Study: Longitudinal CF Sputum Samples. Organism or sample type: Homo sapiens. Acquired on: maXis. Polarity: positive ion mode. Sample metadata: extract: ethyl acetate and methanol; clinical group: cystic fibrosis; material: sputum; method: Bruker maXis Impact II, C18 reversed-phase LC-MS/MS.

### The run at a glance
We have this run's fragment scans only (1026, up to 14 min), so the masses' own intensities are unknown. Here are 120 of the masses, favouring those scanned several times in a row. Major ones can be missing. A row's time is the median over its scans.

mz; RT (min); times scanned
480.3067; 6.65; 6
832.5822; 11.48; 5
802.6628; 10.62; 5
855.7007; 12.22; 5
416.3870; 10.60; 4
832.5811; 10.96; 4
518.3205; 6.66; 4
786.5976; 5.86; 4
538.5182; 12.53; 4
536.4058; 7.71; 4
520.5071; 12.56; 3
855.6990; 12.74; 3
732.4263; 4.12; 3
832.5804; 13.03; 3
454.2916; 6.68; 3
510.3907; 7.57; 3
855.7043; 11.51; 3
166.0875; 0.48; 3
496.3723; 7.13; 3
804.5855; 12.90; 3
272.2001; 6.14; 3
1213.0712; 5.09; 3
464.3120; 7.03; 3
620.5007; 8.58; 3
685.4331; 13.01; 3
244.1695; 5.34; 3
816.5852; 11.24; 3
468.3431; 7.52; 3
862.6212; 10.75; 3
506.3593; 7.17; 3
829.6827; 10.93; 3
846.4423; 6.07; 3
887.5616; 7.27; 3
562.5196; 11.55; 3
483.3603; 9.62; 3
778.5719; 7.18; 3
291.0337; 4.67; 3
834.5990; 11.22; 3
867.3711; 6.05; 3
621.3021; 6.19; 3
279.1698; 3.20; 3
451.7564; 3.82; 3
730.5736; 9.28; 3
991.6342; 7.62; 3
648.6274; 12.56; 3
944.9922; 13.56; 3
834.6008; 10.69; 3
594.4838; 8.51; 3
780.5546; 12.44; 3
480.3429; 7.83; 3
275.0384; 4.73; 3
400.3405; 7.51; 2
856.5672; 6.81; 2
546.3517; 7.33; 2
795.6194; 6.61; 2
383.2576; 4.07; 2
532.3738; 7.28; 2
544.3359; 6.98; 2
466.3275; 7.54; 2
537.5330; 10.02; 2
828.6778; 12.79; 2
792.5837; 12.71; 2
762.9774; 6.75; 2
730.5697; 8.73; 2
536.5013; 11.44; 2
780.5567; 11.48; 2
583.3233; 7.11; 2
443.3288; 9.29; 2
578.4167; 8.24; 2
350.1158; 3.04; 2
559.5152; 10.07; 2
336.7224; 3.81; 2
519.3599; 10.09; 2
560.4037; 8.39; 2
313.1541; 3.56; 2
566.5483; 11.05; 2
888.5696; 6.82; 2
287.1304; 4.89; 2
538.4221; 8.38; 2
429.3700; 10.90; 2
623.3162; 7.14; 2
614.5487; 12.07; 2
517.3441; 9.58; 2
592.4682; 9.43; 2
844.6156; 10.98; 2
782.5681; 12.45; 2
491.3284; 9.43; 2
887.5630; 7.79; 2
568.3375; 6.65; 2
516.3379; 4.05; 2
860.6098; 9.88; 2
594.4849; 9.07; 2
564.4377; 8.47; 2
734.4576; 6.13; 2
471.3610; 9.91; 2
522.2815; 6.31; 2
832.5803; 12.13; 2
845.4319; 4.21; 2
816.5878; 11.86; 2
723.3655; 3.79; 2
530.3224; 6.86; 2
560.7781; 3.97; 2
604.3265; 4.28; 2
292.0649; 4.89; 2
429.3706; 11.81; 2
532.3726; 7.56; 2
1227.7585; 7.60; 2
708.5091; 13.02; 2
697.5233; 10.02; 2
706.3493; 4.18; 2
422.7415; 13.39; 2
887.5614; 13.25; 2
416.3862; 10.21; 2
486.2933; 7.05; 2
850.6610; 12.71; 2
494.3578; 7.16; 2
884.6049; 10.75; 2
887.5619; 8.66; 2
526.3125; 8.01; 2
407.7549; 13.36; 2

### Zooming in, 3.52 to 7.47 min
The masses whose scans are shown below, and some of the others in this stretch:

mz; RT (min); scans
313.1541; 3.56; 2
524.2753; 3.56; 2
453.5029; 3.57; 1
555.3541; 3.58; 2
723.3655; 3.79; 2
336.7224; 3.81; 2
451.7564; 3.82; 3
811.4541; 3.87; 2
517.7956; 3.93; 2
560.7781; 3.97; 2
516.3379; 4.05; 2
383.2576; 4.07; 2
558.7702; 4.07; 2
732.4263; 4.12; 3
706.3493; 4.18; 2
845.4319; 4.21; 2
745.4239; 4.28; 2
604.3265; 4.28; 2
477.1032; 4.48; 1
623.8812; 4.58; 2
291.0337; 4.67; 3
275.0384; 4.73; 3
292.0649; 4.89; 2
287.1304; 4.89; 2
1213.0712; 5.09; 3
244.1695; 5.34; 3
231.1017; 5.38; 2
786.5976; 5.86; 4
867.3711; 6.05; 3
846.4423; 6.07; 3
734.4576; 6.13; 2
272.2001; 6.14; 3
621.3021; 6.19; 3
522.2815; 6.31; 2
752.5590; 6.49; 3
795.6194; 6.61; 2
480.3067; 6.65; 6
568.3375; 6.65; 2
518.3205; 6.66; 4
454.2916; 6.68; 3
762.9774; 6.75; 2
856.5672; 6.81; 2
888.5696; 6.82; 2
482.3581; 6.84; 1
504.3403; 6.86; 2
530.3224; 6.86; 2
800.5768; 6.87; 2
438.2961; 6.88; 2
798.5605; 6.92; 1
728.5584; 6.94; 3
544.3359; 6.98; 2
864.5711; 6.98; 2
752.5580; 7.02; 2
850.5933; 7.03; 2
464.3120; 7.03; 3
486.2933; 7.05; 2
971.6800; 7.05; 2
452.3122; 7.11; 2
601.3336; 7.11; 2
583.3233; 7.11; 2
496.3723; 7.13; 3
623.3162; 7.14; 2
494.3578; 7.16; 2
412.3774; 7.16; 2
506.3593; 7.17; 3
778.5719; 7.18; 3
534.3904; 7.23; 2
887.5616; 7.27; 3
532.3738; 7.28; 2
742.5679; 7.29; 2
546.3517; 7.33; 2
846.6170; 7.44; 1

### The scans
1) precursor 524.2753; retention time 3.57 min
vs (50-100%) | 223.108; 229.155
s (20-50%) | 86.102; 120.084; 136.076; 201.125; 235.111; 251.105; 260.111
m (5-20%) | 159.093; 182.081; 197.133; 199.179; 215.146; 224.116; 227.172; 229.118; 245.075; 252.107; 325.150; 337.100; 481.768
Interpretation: Fragments with one fitting formula: 136.076 C8H10NO+.

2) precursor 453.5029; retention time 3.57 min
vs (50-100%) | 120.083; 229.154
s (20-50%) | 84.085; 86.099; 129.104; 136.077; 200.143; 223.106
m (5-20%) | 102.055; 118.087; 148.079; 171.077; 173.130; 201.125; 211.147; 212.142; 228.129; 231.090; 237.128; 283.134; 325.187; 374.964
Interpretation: Fragments with one fitting formula: 118.087 C5H12NO2+, 102.055 C4H8NO2+.

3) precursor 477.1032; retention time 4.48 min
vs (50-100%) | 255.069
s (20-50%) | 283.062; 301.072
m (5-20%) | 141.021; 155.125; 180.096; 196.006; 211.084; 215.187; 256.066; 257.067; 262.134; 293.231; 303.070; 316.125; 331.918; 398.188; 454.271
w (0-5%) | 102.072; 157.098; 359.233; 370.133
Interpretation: Likely CN1C(=O)C(OC2OC(C(=O)O)C(O)C(O)C2O)N=C(c2ccccc2)c2cc(Cl)ccc21 or a close isomer (C22H21ClN2O8, [M+H]+). (p = 0.70).
Peaks: 301.072: C16H14ClN2O2+ | 256.066: C16H13ClO+• | 255.069: C15H12ClN2+ | 157.098: C7H13N2O2+ | 141.021: C6H6ClN2+

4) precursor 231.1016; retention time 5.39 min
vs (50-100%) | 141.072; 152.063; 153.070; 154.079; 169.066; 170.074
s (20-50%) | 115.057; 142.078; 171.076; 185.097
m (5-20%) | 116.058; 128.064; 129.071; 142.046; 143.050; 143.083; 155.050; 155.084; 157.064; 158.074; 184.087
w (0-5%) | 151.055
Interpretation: Best ion formula, uncertain: C14H15O3+. The call may need more than this one scan.

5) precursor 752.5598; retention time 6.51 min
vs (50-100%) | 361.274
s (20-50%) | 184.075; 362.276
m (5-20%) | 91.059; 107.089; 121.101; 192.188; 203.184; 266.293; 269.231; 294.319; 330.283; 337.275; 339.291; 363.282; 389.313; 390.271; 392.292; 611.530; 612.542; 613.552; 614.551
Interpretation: Best ion formula, uncertain: C43H79NO7P+. (p = 0.74). Likely class: Glycerophospholipids.
Peaks: 614.551: C40H72NO3+ | 613.552: C41H73O3+ | 361.274: C23H37O3+ | 339.291: C21H39O3+ | 337.275: C21H37O3+ | 121.101: C9H13+

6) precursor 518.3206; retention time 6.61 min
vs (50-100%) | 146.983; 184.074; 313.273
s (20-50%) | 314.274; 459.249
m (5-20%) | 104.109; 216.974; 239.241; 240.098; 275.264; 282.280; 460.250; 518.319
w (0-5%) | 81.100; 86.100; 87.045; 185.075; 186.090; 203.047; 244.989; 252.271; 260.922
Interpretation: Tentatively the lipid LPC 16:0 (C24H50NO7P, [M+Na]+). (p = 0.69).
Peaks: 518.319: C24H50NNaO7P+ precursor | 459.249: C21H41NaO7P+ loss of C3H9N | 313.273: C19H37O3+ | 282.280: C18H36NO+ | 146.983: C4H4O4P+

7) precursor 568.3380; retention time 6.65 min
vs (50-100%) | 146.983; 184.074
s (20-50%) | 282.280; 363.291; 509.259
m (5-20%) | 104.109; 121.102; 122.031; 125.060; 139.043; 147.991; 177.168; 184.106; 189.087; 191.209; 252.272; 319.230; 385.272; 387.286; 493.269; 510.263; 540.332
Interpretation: Likely formula C30H50NO7P ([M+H]+, ion C30H51NO7P+). (p = 0.74). Likely class: Glycerophospholipids.
Peaks: 493.269: C27H42O6P+ loss of C3H9NO | 282.280: C18H36NO+ | 146.983: C4H4O4P+ | 125.060: C7H9O2+ | 121.102: C9H13+

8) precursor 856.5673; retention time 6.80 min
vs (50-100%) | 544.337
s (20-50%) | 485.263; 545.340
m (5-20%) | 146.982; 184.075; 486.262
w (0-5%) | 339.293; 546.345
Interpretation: Best ion formula, uncertain: C46H83NO11P+. A better scan would help confirm this. (p = 0.86).
Peaks: 544.337: C28H51NO7P+ | 486.262: C24H41NO7P+ | 485.263: C25H42O7P+

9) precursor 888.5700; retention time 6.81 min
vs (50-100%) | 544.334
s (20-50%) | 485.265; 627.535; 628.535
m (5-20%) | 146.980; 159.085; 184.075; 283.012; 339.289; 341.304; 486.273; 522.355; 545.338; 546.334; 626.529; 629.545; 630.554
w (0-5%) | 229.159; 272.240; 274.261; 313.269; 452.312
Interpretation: Tentatively the lipid PI 38:4 (C47H83O13P, [M+H]+). What was isolated is the M+1 isotope of that ion. (p = 0.58)

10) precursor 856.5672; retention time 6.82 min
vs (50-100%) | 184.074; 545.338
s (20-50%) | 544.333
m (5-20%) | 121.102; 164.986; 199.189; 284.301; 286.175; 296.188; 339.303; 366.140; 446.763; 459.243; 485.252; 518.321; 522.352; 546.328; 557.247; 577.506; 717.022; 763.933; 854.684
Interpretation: Best ion formula, uncertain: C46H83NO11P+. (p = 0.88). Likely class: Glycerophospholipids.
Peaks: 557.247: C27H42O10P+ | 522.352: C26H53NO7P+ | 518.321: C26H49NO7P+ | 485.252: C21H42O10P+ | 339.303: C25H39+ | 286.175: C11H29NO5P+ | 121.102: C9H13+

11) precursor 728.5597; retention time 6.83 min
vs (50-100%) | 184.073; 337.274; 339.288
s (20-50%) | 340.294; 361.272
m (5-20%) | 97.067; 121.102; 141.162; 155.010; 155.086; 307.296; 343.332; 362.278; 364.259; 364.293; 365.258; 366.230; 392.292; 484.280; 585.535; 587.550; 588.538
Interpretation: Best ion formula, uncertain: C41H79NO7P+. (p = 0.74). Likely class: Glycerophospholipids.
Peaks: 587.550: C36H76O3P+ | 585.535: C36H74O3P+ | 364.259: C18H39NO4P+ | 361.272: C23H37O3+ | 339.288: C21H39O3+ | 337.274: C21H37O3+ | 155.086: C12H11+ | 155.010: C3H8O5P+ | 121.102: C9H13+

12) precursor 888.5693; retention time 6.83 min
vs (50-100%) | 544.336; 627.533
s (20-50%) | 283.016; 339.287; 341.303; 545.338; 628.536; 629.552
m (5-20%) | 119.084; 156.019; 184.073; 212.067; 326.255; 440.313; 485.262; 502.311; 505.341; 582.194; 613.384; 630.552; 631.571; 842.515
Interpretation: Tentatively the lipid PI 38:4 (C47H83O13P, [M+H]+). What was isolated is the M+1 isotope of that ion. (p = 0.70)

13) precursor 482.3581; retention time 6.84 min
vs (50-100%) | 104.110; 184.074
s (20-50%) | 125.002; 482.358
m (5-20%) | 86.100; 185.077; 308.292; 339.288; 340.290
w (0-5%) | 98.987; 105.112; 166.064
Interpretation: [M+H]+ of LPC O-16:0, C24H52NO6P; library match, given at the level the spectrum supports. The spectrum gives chain length, not branching or attachment site.

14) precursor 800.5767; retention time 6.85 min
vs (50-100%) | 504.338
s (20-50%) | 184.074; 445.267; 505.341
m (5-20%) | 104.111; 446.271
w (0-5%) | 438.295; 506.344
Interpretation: Best ion formula, uncertain: C44H83NO9P+.

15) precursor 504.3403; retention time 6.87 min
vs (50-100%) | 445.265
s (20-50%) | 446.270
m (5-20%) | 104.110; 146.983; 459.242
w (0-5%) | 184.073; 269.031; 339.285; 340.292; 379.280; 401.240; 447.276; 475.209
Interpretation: Appears at about the same time as scan 13, and the two masses fit one molecule, C24H52NO6P, as [M+H]+ there and [M+Na]+ here. Tentatively the lipid LPC O-16:0 (C24H52NO6P, [M+Na]+). (p = 0.56).
Peaks: 445.265: C21H43NaO6P+ loss of C3H9N | 146.983: C2H5NaO4P+

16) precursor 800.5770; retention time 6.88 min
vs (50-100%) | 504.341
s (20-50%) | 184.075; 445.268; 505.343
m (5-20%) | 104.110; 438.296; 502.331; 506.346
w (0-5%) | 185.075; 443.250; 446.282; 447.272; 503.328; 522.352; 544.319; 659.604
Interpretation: Best ion formula, uncertain: C44H83NO9P+. (p = 0.67). Likely class: Glycerophospholipids.
Peaks: 504.341: C26H51NO6P+ | 502.331: C26H49NO6P+ | 445.268: C23H42O6P+ | 438.296: C21H45NO6P+

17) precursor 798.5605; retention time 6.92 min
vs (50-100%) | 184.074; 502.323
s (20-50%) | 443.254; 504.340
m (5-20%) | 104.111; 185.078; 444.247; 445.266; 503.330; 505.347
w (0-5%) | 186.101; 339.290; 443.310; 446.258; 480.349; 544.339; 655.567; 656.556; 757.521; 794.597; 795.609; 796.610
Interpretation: Likely formula C44H80NO9P ([M+H]+, ion C44H81NO9P+). (p = 0.78). Likely class: Glycerophospholipids.
Peaks: 504.340: C30H48O6+• | 443.254: C23H40O6P+ | 339.290: C21H39O3+

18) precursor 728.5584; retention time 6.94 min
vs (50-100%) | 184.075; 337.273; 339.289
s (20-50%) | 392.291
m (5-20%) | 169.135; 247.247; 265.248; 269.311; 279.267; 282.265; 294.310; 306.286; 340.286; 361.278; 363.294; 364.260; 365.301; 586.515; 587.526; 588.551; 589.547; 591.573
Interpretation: Best ion formula, uncertain: C41H79NO7P+. (p = 0.80). Likely class: Glycerophospholipids.
Peaks: 591.573: C39H75O3+ | 392.291: C20H43NO4P+ | 364.260: C18H39NO4P+ | 340.286: C20H38NO3+ | 339.289: C21H39O3+ | 337.273: C21H37O3+ | 279.267: C19H35O+

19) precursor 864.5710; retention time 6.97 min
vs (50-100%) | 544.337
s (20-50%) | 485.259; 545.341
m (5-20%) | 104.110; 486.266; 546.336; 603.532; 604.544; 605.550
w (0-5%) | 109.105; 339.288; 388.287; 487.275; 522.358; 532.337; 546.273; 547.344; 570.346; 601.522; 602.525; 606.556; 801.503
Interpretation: Tentatively the lipid PI 36:2 (C45H83O13P, [M+H]+). What was isolated is the M+1 isotope of that ion. (p = 0.52)

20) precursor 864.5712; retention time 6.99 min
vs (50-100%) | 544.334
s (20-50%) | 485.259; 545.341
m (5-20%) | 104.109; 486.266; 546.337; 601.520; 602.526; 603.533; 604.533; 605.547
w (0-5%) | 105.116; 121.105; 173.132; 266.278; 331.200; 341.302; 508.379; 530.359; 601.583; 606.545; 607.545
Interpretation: Tentatively the lipid PI 36:2 (C45H83O13P, [M+H]+). What was isolated is the M+1 isotope of that ion. (p = 0.52)

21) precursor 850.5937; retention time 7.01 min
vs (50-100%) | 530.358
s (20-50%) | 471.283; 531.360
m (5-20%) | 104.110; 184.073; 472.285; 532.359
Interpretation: Tentatively the lipid PC 40:6;O (C48H84NO9P, [M+H]+). A better scan would help confirm this. (p = 0.69).
Peaks: 530.358: C28H53NO6P+

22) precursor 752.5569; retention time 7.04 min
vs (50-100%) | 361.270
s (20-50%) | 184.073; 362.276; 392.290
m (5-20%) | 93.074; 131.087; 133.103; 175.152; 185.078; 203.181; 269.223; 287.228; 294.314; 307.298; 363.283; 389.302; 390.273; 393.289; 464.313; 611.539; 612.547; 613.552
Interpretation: Ion formula C43H79NO7P+; adduct and structure open.

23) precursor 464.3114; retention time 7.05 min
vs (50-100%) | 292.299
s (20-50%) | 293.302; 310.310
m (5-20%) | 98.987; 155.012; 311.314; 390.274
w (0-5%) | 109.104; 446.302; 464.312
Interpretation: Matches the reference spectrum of LPE O-18:2: C23H46NO6P, ion [M+H]+. The chain is known only by its carbons and double bonds. Class: ether lysophosphatidylethanolamine.
Peaks: 464.312: C23H47NO6P+ precursor | 446.302: C23H45NO5P+ loss of H2O | 390.274: C20H41NO4P+ loss of C3H6O2 | 310.310: C20H40NO+ | 292.299: C20H38N+

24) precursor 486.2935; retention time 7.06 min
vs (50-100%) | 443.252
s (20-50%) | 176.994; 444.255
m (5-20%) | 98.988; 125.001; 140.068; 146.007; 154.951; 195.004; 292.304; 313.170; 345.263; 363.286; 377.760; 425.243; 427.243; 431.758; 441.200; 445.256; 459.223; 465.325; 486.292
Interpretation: Appears at about the same time as scan 23, and the two masses fit one molecule, C23H46NO6P, as [M+H]+ there and [M+Na]+ here. Tentatively the lipid LPE O-18:2 (C23H46NO6P, [M+Na]+). (p = 0.58).
Peaks: 486.292: C23H46NNaO6P+ precursor | 443.252: C21H41NaO6P+ loss of C2H5N | 425.243: C21H39NaO5P+ loss of C2H7NO | 363.286: C21H40NaO3+ | 140.068: C5H11NNaO2+

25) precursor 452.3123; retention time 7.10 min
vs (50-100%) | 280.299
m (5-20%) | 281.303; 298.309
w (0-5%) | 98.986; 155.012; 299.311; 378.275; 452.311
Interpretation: Tentatively the lipid LPE O-17:1 (C22H46NO6P, [M+H]+). (p = 0.63).
Peaks: 452.311: C22H47NO6P+ precursor | 378.275: C19H41NO4P+ loss of C3H6O2 | 298.309: C19H40NO+ | 280.299: C19H38N+

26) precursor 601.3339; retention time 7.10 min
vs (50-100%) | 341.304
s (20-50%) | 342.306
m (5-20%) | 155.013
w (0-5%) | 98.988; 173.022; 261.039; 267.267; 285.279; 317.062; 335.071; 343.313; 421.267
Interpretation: Tentatively the lipid LPI 18:0 (C27H53O12P, [M+H]+). (p = 0.70).
Peaks: 341.304: C21H41O3+

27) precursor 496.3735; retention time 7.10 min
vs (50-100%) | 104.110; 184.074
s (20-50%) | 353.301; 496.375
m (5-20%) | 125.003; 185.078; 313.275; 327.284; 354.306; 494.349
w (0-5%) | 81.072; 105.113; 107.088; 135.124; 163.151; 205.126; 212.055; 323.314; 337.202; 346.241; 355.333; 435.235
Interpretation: Ion formula C25H55NO6P+; adduct and structure open. A better scan would help confirm this.

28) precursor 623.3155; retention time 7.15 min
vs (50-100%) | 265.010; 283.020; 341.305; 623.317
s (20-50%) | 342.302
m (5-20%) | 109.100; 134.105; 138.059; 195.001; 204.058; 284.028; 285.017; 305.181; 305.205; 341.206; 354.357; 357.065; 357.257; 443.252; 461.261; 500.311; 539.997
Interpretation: Elutes with scan 26, and together they fit one molecule, C27H53O12P, as [M+H]+ there and [M+Na]+ here. Likely the lipid PI O-18:0 (C27H53O12P, [M+Na]+). (p = 0.74).
Peaks: 623.317: C27H53NaO12P+ precursor | 461.261: C21H43NaO7P+ | 443.252: C21H41NaO6P+ | 357.257: C20H38O3P+ | 341.305: C21H41O3+ | 204.058: C15H8O+• | 109.100: C8H13+

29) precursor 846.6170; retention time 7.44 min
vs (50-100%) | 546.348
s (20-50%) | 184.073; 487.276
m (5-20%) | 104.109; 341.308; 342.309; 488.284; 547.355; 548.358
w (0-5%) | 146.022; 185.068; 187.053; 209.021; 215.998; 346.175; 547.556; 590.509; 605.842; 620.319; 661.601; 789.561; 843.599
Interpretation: Best ion formula, uncertain: C46H89NO10P+. (p = 0.60).
Peaks: 341.308: C24H39N+•

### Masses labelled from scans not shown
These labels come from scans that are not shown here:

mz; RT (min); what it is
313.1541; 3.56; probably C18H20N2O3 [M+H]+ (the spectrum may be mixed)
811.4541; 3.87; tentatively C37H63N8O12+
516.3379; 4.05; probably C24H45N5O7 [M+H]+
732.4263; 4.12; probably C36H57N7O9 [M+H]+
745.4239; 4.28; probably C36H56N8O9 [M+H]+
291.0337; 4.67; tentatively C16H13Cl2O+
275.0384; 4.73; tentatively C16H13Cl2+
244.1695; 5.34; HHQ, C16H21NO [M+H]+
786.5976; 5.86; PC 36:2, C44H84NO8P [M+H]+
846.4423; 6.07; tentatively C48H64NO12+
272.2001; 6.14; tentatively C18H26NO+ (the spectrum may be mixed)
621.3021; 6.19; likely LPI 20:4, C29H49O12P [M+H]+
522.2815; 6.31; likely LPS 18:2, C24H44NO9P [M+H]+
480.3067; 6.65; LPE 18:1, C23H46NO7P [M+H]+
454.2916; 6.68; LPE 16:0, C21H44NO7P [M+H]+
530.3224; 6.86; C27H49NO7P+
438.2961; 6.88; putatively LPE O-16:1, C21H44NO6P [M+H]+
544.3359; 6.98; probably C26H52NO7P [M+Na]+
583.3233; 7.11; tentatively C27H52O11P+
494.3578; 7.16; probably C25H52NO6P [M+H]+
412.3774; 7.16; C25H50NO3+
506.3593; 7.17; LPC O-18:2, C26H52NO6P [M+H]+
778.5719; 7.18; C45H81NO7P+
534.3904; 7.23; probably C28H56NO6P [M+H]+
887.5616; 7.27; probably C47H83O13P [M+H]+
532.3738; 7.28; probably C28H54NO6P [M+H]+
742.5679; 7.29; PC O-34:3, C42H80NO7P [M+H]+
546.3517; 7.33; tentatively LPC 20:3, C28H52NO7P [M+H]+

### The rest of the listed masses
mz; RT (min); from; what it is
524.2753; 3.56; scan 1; unknown
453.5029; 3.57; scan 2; unknown
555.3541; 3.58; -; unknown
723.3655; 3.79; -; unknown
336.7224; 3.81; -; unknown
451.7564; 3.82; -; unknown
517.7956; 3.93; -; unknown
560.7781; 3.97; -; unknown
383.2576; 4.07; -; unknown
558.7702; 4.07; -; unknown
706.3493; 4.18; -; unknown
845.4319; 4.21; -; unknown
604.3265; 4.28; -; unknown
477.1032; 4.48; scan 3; likely CN1C(=O)C(OC2OC(C(=O)O)C(O)C(O)C2O)N=C(c2ccccc2)c2cc(Cl)ccc21 or an isomer, C22H21ClN2O8 [M+H]+
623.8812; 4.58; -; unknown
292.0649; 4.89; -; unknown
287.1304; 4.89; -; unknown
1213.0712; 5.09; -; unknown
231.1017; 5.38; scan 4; tentatively C14H15O3+
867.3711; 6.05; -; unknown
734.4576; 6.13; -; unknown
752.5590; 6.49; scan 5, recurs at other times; tentatively C43H79NO7P+ (perhaps background, or a peak's tail)
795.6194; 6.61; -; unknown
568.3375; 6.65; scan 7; probably C30H50NO7P [M+H]+
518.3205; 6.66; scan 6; tentatively LPC 16:0, C24H50NO7P [M+Na]+
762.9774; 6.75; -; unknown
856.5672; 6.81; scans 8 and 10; tentatively C46H83NO11P+
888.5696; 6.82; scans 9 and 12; perhaps an isotope peak of C47H84O13P+
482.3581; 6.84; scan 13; putatively LPC O-16:0, C24H52NO6P [M+H]+
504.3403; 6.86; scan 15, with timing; probably [M+Na]+ of the molecule that gives 482.3581 (putatively LPC O-16:0)
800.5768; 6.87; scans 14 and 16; tentatively C44H83NO9P+
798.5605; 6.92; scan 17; probably C44H80NO9P [M+H]+
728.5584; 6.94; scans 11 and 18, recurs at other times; tentatively C41H79NO7P+ (perhaps background, or a peak's tail)
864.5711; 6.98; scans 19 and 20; perhaps an isotope peak of C45H84O13P+
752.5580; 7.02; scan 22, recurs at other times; probably C43H79NO7P+ (perhaps background, or a peak's tail)
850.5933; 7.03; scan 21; tentatively PC 40:6;O, C48H84NO9P [M+H]+
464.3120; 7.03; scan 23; putatively LPE O-18:2, C23H46NO6P [M+H]+
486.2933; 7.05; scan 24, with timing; probably [M+Na]+ of the molecule that gives 464.3120 (putatively LPE O-18:2)
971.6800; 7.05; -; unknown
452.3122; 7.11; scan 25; tentatively LPE O-17:1, C22H46NO6P [M+H]+
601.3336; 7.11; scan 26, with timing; probably [M+H]+ of the molecule that gives 623.3162 (likely PI O-18:0)
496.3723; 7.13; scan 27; probably C25H55NO6P+
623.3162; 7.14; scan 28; likely PI O-18:0, C27H53O12P [M+Na]+
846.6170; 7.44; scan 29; tentatively C46H89NO10P+

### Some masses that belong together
- At 6.84 min, 2 masses probably come from one molecule, putatively LPC O-16:0 (C24H52NO6P): 482.3581 [M+H]+ and 504.3403 [M+Na]+.
- At 7.03 min, 2 masses probably come from one molecule, putatively LPE O-18:2 (C23H46NO6P): 464.3120 [M+H]+ and 486.2933 [M+Na]+.
- At 7.14 min, 2 masses probably come from one molecule, likely PI O-18:0 (C27H53O12P): 623.3162 [M+Na]+ and 601.3336 [M+H]+.